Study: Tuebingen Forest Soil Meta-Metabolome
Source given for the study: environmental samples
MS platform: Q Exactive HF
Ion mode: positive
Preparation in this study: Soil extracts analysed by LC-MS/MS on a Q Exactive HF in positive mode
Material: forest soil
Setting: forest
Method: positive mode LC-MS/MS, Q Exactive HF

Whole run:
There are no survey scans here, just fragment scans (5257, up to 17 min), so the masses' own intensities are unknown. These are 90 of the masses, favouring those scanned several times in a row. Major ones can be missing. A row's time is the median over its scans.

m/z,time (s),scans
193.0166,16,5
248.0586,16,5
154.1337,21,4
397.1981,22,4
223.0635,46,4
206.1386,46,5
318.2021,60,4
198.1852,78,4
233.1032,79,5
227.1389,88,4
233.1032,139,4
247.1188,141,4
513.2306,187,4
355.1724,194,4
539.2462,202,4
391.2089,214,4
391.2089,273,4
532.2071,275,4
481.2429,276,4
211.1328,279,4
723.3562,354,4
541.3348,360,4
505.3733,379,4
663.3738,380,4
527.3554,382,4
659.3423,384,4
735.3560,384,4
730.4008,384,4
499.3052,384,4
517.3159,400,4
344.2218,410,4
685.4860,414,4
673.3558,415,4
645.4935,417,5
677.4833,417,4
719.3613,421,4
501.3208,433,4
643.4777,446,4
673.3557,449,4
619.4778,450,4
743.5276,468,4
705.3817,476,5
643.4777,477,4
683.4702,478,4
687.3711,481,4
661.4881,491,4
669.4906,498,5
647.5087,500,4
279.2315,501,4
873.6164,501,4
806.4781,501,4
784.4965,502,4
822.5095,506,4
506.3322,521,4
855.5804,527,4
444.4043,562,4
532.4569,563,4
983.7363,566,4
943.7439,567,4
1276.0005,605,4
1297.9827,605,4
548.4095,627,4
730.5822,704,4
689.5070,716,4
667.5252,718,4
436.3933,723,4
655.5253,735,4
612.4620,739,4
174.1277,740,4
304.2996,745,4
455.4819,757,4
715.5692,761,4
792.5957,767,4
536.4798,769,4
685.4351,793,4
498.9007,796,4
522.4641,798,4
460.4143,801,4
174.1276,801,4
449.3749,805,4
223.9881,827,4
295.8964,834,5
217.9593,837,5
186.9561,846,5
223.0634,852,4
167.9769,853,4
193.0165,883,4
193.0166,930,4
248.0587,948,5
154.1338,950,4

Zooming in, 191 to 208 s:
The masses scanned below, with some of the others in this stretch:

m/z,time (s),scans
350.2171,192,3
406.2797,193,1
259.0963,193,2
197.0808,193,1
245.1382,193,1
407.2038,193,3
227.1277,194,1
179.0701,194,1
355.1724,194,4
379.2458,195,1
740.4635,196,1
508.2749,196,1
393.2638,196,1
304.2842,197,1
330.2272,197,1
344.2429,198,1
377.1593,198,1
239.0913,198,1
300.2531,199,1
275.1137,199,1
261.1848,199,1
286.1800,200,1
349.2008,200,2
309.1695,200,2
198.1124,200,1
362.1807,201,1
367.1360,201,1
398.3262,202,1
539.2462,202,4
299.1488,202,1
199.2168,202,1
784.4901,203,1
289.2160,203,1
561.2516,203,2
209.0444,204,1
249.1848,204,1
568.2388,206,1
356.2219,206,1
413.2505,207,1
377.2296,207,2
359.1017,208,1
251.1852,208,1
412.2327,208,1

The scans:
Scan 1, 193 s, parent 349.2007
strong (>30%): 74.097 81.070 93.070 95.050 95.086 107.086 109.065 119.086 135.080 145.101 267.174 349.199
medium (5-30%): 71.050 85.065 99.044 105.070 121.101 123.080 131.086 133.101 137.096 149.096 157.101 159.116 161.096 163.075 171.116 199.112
Small ions: 157.101 C12H13+, 149.096 C10H13O+, 137.096 C9H13O+, 135.080 C9H11O+, 123.080 C8H11O+, 119.086 C9H11+, 109.065 C7H9O+, 107.086 C8H11+, 105.070 C8H9+, 99.044 C5H7O2+, 95.086 C7H11+, 95.050 C6H7O+, 93.070 C7H9+, 85.065 C5H9O+, 81.070 C6H9+, 71.050 C4H7O+.

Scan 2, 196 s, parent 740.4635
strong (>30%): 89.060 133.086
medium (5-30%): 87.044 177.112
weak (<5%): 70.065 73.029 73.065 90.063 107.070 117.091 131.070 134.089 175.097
[M+NH4]+ of C32H66O17, probably HO-PEG16-OH, OCCOCCOCCOCCOCCOCCOCCOCCOCCOCCOCCOCCOCCOCCOCCOCCO. Class: Organooxygen compounds.
Assigned peaks: m/z 87.044 C4H7O2+; m/z 89.060 C4H9O2+ from *CCOCCO; m/z 177.112 C8H17O4+ from *CCOCCOCCOCCO
Candidates for C32H66O17 [M+NH4]+, with the chance of each: 0.84 HO-PEG16-OH, OCCOCCOCCOCCOCCOCCOCCOCCOCCOCCOCCOCCOCCOCCOCCOCCO; 0.16 not listed

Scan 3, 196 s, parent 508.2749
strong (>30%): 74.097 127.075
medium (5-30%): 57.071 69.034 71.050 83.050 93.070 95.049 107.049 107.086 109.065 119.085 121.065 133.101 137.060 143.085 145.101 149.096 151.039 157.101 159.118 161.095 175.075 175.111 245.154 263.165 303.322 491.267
Precursor ion composition C23H42NO11+; no structure assigned.
Assigned peaks: m/z 57.071 C4H9+; m/z 69.034 C4H5O+; m/z 71.050 C4H7O+; m/z 83.050 C5H7O+; m/z 93.070 C7H9+; m/z 95.049 C6H7O+; m/z 107.049 C7H7O+; m/z 107.086 C8H11+; m/z 109.065 C7H9O+; m/z 119.085 C9H11+; m/z 121.065 C8H9O+; m/z 127.075 C7H11O2+; m/z 137.060 C8H9O2+; m/z 143.085 C11H11+; m/z 149.096 C10H13O+; m/z 151.039 C8H7O3+; m/z 157.101 C12H13+; m/z 175.075 C11H11O2+; m/z 175.111 C12H15O+; m/z 245.154 C16H21O2+; m/z 263.165 C16H23O3+

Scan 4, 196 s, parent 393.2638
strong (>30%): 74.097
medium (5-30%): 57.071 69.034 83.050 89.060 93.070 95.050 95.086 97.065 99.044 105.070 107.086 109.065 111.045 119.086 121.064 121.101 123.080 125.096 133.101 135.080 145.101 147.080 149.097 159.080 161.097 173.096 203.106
Small ions: 159.080 C11H11O+, 135.080 C9H11O+, 125.096 C8H13O+, 123.080 C8H11O+, 119.086 C9H11+, 111.045 C6H7O2+, 109.065 C7H9O+, 107.086 C8H11+, 105.070 C8H9+, 99.044 C5H7O2+, 95.086 C7H11+, 95.050 C6H7O+, 93.070 C7H9+, 89.060 C4H9O2+, 83.050 C5H7O+, 74.097 C4H12N+.

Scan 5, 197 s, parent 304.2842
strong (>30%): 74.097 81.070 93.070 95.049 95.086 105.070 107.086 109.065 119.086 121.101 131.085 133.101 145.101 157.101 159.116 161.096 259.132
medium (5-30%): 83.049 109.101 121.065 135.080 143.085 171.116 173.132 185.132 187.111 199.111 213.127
Tentative composition C17H38NO3+. This spectrum alone may not be enough to confirm it.
Assigned peaks: m/z 74.097 C4H12N+; m/z 81.070 C6H9+; m/z 83.049 C5H7O+; m/z 93.070 C7H9+; m/z 95.049 C6H7O+; m/z 95.086 C7H11+; m/z 105.070 C8H9+; m/z 107.086 C8H11+; m/z 109.065 C7H9O+; m/z 109.101 C8H13+; m/z 119.086 C9H11+

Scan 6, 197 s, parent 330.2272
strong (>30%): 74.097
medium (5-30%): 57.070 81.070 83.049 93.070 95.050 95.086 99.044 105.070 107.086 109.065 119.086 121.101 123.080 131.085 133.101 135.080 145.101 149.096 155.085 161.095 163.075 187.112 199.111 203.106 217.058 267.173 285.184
Tentative composition C17H32NO5+.
Assigned peaks: m/z 57.070 C4H9+; m/z 81.070 C6H9+; m/z 83.049 C5H7O+; m/z 93.070 C7H9+; m/z 95.050 C6H7O+; m/z 95.086 C7H11+; m/z 99.044 C5H7O2+; m/z 105.070 C8H9+; m/z 107.086 C8H11+; m/z 109.065 C7H9O+; m/z 119.086 C9H11+; m/z 123.080 C8H11O+; m/z 135.080 C9H11O+; m/z 149.096 C10H13O+; m/z 155.085 C12H11+; m/z 163.075 C10H11O2+; m/z 199.111 C14H15O+

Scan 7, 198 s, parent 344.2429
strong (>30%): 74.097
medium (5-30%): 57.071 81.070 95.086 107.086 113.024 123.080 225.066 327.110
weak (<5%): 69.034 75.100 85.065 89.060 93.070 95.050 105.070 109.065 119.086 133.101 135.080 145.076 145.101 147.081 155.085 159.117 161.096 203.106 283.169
Tentative composition C18H34NO5+.
Assigned peaks: m/z 57.071 C4H9+; m/z 74.097 C4H12N+; m/z 81.070 C6H9+; m/z 93.070 C7H9+; m/z 95.086 C7H11+; m/z 105.070 C8H9+; m/z 107.086 C8H11+; m/z 113.024 C5H5O3+; m/z 119.086 C9H11+; m/z 123.080 C8H11O+; m/z 147.081 C10H11O+; m/z 161.096 C11H13O+

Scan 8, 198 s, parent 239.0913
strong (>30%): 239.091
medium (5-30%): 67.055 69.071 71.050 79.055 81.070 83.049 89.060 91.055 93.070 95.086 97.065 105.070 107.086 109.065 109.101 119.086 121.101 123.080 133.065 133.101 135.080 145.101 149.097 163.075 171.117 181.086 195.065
Ion formula C12H15O5+; adduct and structure open.
Assigned peaks: m/z 67.055 C5H7+; m/z 69.071 C5H9+; m/z 71.050 C4H7O+; m/z 79.055 C6H7+; m/z 81.070 C6H9+; m/z 83.049 C5H7O+; m/z 89.060 C4H9O2+; m/z 91.055 C7H7+; m/z 93.070 C7H9+; m/z 95.086 C7H11+; m/z 97.065 C6H9O+; m/z 105.070 C8H9+; m/z 107.086 C8H11+; m/z 109.065 C7H9O+; m/z 109.101 C8H13+; m/z 119.086 C9H11+; m/z 123.080 C8H11O+; m/z 133.065 C9H9O+; m/z 135.080 C9H11O+; m/z 149.097 C10H13O+ (loss of C2H2O4); m/z 163.075 C10H11O2+ (loss of C2H4O3); m/z 181.086 C10H13O3+ (loss of C2H2O2); m/z 195.065 C10H11O4+ (loss of C2H4O); m/z 239.091 C12H15O5+ (precursor)

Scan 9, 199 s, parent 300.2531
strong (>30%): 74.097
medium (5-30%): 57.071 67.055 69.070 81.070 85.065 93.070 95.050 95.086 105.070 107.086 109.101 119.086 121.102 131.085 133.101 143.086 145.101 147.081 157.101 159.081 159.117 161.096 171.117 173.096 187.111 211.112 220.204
Tentative composition C17H34NO3+. This spectrum alone may not be enough to confirm it.
Assigned peaks: m/z 57.071 C4H9+; m/z 67.055 C5H7+; m/z 69.070 C5H9+; m/z 74.097 C4H12N+; m/z 81.070 C6H9+; m/z 85.065 C5H9O+; m/z 93.070 C7H9+; m/z 95.050 C6H7O+; m/z 95.086 C7H11+; m/z 105.070 C8H9+; m/z 107.086 C8H11+; m/z 109.101 C8H13+; m/z 119.086 C9H11+; m/z 143.086 C11H11+; m/z 147.081 C10H11O+; m/z 157.101 C12H13+; m/z 161.096 C11H13O+

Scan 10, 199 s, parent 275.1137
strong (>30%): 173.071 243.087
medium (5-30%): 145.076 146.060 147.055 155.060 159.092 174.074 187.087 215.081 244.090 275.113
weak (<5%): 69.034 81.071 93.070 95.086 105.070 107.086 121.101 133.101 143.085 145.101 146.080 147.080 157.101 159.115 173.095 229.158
Candidate ion formulas, none certain: C13H15N4O3+ 0.67. If right, neutral C13H14N4O3, [M+H]+. Under C13H15N4O3+: assigned ions: 243.087 C12H11N4O2+, 215.081 C12H11N2O2+, 187.087 C11H11N2O+, 173.071 C10H9N2O+, 159.092 C10H11N2+, 155.060 C10H7N2+, 147.055 C8H7N2O+, 146.060 C9H8NO+, 145.076 C9H9N2+, 95.086 C7H11+, 81.071 C6H9+. Neutral losses: CH4O to 243.087.

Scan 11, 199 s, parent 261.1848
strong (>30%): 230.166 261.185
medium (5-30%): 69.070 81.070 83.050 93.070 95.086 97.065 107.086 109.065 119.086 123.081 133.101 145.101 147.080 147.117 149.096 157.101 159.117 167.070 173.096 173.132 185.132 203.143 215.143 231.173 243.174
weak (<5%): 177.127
Ion C17H25O2+, likely [M+H]+ of C17H24O2; structure open.
Assigned peaks: m/z 69.070 C5H9+; m/z 81.070 C6H9+; m/z 83.050 C5H7O+; m/z 93.070 C7H9+; m/z 95.086 C7H11+; m/z 97.065 C6H9O+; m/z 107.086 C8H11+; m/z 109.065 C7H9O+; m/z 119.086 C9H11+; m/z 123.081 C8H11O+; m/z 147.080 C10H11O+; m/z 149.096 C10H13O+; m/z 157.101 C12H13+; m/z 173.096 C12H13O+ (loss of C5H12O); m/z 173.132 C13H17+ (loss of C4H8O2); m/z 177.127 C12H17O+ (loss of C5H8O); m/z 185.132 C14H17+ (loss of C3H8O2); m/z 203.143 C14H19O+ (loss of C3H6O); m/z 215.143 C15H19O+ (loss of C2H6O); m/z 230.166 C16H22O+•; m/z 243.174 C17H23O+ (loss of H2O); m/z 261.185 C17H25O2+ (precursor)

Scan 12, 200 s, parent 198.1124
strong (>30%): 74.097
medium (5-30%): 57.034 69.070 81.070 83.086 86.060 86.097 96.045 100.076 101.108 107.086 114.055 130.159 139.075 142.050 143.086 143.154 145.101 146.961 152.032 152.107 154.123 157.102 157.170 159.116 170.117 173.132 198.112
Ion formula C10H16NO3+; adduct and structure open.
Assigned peaks: m/z 57.034 C3H5O+; m/z 69.070 C5H9+; m/z 74.097 C4H12N+; m/z 81.070 C6H9+; m/z 83.086 C6H11+; m/z 86.060 C4H8NO+; m/z 86.097 C5H12N+; m/z 96.045 C5H6NO+; m/z 100.076 C5H10NO+ (loss of C5H6O2); m/z 107.086 C8H11+ (loss of C2H5NO3); m/z 114.055 C5H8NO2+ (loss of C5H8O); m/z 139.075 C8H11O2+ (loss of C2H5NO); m/z 142.050 C6H8NO3+ (loss of C4H8); m/z 152.107 C9H14NO+ (loss of CH2O2); m/z 154.123 C9H16NO+ (loss of CO2); m/z 170.117 C9H16NO2+ (loss of CO); m/z 198.112 C10H16NO3+ (precursor)

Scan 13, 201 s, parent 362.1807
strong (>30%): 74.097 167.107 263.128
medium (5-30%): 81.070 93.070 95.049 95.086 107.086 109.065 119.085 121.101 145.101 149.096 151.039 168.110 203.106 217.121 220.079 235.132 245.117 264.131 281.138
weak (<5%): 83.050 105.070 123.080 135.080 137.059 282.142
Ion formula C16H28NO8+; adduct and structure open.
Assigned peaks: m/z 81.070 C6H9+; m/z 83.050 C5H7O+; m/z 93.070 C7H9+; m/z 95.049 C6H7O+; m/z 95.086 C7H11+; m/z 105.070 C8H9+; m/z 107.086 C8H11+; m/z 109.065 C7H9O+; m/z 119.085 C9H11+; m/z 123.080 C8H11O+; m/z 135.080 C9H11O+; m/z 137.059 C8H9O2+; m/z 149.096 C10H13O+; m/z 151.039 C8H7O3+; m/z 167.107 C10H15O2+; m/z 203.106 C13H15O2+; m/z 245.117 C15H17O3+; m/z 263.128 C15H19O4+; m/z 281.138 C15H21O5+

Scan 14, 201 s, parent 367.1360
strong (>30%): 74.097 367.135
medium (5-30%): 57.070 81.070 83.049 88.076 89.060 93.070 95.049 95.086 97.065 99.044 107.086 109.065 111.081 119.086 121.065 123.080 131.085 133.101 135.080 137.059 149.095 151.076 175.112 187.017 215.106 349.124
Ion formula C16H24NaO8+; adduct and structure open. Another ion of the same compound would help confirm this.

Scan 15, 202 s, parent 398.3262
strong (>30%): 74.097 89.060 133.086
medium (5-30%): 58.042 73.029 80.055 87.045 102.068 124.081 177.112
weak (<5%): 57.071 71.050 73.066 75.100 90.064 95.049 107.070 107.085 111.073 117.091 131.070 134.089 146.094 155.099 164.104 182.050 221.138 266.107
Tentative composition C23H44NO4+.
Assigned peaks: m/z 73.029 C3H5O2+; m/z 74.097 C4H12N+; m/z 87.045 C4H7O2+

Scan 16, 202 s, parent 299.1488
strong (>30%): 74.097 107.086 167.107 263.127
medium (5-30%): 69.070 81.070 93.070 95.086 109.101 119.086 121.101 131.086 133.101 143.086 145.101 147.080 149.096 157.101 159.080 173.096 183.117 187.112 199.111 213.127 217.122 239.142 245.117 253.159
Tentative composition C15H23O6+.
Assigned peaks: m/z 69.070 C5H9+; m/z 81.070 C6H9+; m/z 93.070 C7H9+; m/z 95.086 C7H11+; m/z 107.086 C8H11+; m/z 109.101 C8H13+; m/z 119.086 C9H11+; m/z 143.086 C11H11+; m/z 147.080 C10H11O+; m/z 149.096 C10H13O+; m/z 157.101 C12H13+; m/z 159.080 C11H11O+; m/z 167.107 C10H15O2+; m/z 173.096 C12H13O+; m/z 183.117 C14H15+; m/z 187.112 C13H15O+; m/z 199.111 C14H15O+; m/z 217.122 C14H17O2+; m/z 245.117 C15H17O3+ (loss of 3 H2O); m/z 263.127 C15H19O4+ (loss of 2 H2O)

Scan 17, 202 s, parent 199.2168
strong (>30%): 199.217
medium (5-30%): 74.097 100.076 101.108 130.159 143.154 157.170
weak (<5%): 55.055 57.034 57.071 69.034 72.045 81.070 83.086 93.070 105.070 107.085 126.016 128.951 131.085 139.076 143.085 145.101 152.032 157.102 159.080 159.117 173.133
Ion C12H27N2+, likely [M+H]+ of C12H26N2; structure open.
Assigned peaks: m/z 55.055 C4H7+; m/z 57.071 C4H9+; m/z 74.097 C4H12N+; m/z 81.070 C6H9+; m/z 83.086 C6H11+; m/z 93.070 C7H9+; m/z 101.108 C5H13N2+ (loss of C7H14); m/z 107.085 C8H11+; m/z 130.159 C8H20N+ (loss of C4H7N); m/z 143.154 C8H19N2+ (loss of C4H8); m/z 157.170 C9H21N2+ (loss of C3H6); m/z 199.217 C12H27N2+ (precursor)
Candidates for C12H26N2 [M+H]+, with the chance of each: 0.10 N,N-dibutylbutanimidamide, CCCCN(CCCC)C(=N)CCC; 0.90 not listed

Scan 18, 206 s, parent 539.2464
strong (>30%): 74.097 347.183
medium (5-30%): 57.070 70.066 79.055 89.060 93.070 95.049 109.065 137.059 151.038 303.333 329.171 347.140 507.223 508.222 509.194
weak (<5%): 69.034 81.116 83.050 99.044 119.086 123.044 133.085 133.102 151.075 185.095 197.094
Small ions: 109.065 C7H9O+, 95.049 C6H7O+, 93.070 C7H9+, 89.060 C4H9O2+, 79.055 C6H7+, 70.066 C4H8N+, 57.070 C4H9+.

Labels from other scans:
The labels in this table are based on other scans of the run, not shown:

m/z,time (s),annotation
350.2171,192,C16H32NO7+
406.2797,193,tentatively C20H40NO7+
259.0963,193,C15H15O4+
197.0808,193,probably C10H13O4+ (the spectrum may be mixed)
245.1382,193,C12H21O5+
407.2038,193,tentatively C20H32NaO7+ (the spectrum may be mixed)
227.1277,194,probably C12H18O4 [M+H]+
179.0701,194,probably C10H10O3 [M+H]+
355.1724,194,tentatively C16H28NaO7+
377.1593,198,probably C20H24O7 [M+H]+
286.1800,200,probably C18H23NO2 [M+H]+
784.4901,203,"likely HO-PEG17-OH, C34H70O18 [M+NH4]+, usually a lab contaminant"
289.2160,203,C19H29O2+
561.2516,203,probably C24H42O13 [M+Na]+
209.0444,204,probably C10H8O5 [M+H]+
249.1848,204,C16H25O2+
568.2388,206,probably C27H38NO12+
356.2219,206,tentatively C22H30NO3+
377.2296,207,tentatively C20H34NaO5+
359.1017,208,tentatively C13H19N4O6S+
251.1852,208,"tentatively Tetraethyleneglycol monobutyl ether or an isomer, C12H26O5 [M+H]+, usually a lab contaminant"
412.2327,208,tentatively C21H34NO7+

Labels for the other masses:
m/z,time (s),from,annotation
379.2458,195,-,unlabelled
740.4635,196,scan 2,"likely HO-PEG16-OH, C32H66O17 [M+NH4]+, usually a lab contaminant"
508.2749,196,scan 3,C23H42NO11+
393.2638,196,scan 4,unlabelled
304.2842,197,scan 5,tentatively C17H38NO3+
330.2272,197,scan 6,tentatively C17H32NO5+
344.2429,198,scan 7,tentatively C18H34NO5+
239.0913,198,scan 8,C12H15O5+
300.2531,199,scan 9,tentatively C17H34NO3+
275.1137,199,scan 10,unlabelled
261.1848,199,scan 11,probably C17H24O2 [M+H]+
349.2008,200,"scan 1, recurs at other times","unlabelled (perhaps background, or a peak's tail)"
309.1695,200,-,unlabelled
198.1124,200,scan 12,C10H16NO3+
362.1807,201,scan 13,C16H28NO8+
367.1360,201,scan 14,probably C16H24NaO8+
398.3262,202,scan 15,tentatively C23H44NO4+
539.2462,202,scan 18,unlabelled
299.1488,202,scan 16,tentatively C15H23O6+
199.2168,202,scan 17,probably C12H26N2 [M+H]+
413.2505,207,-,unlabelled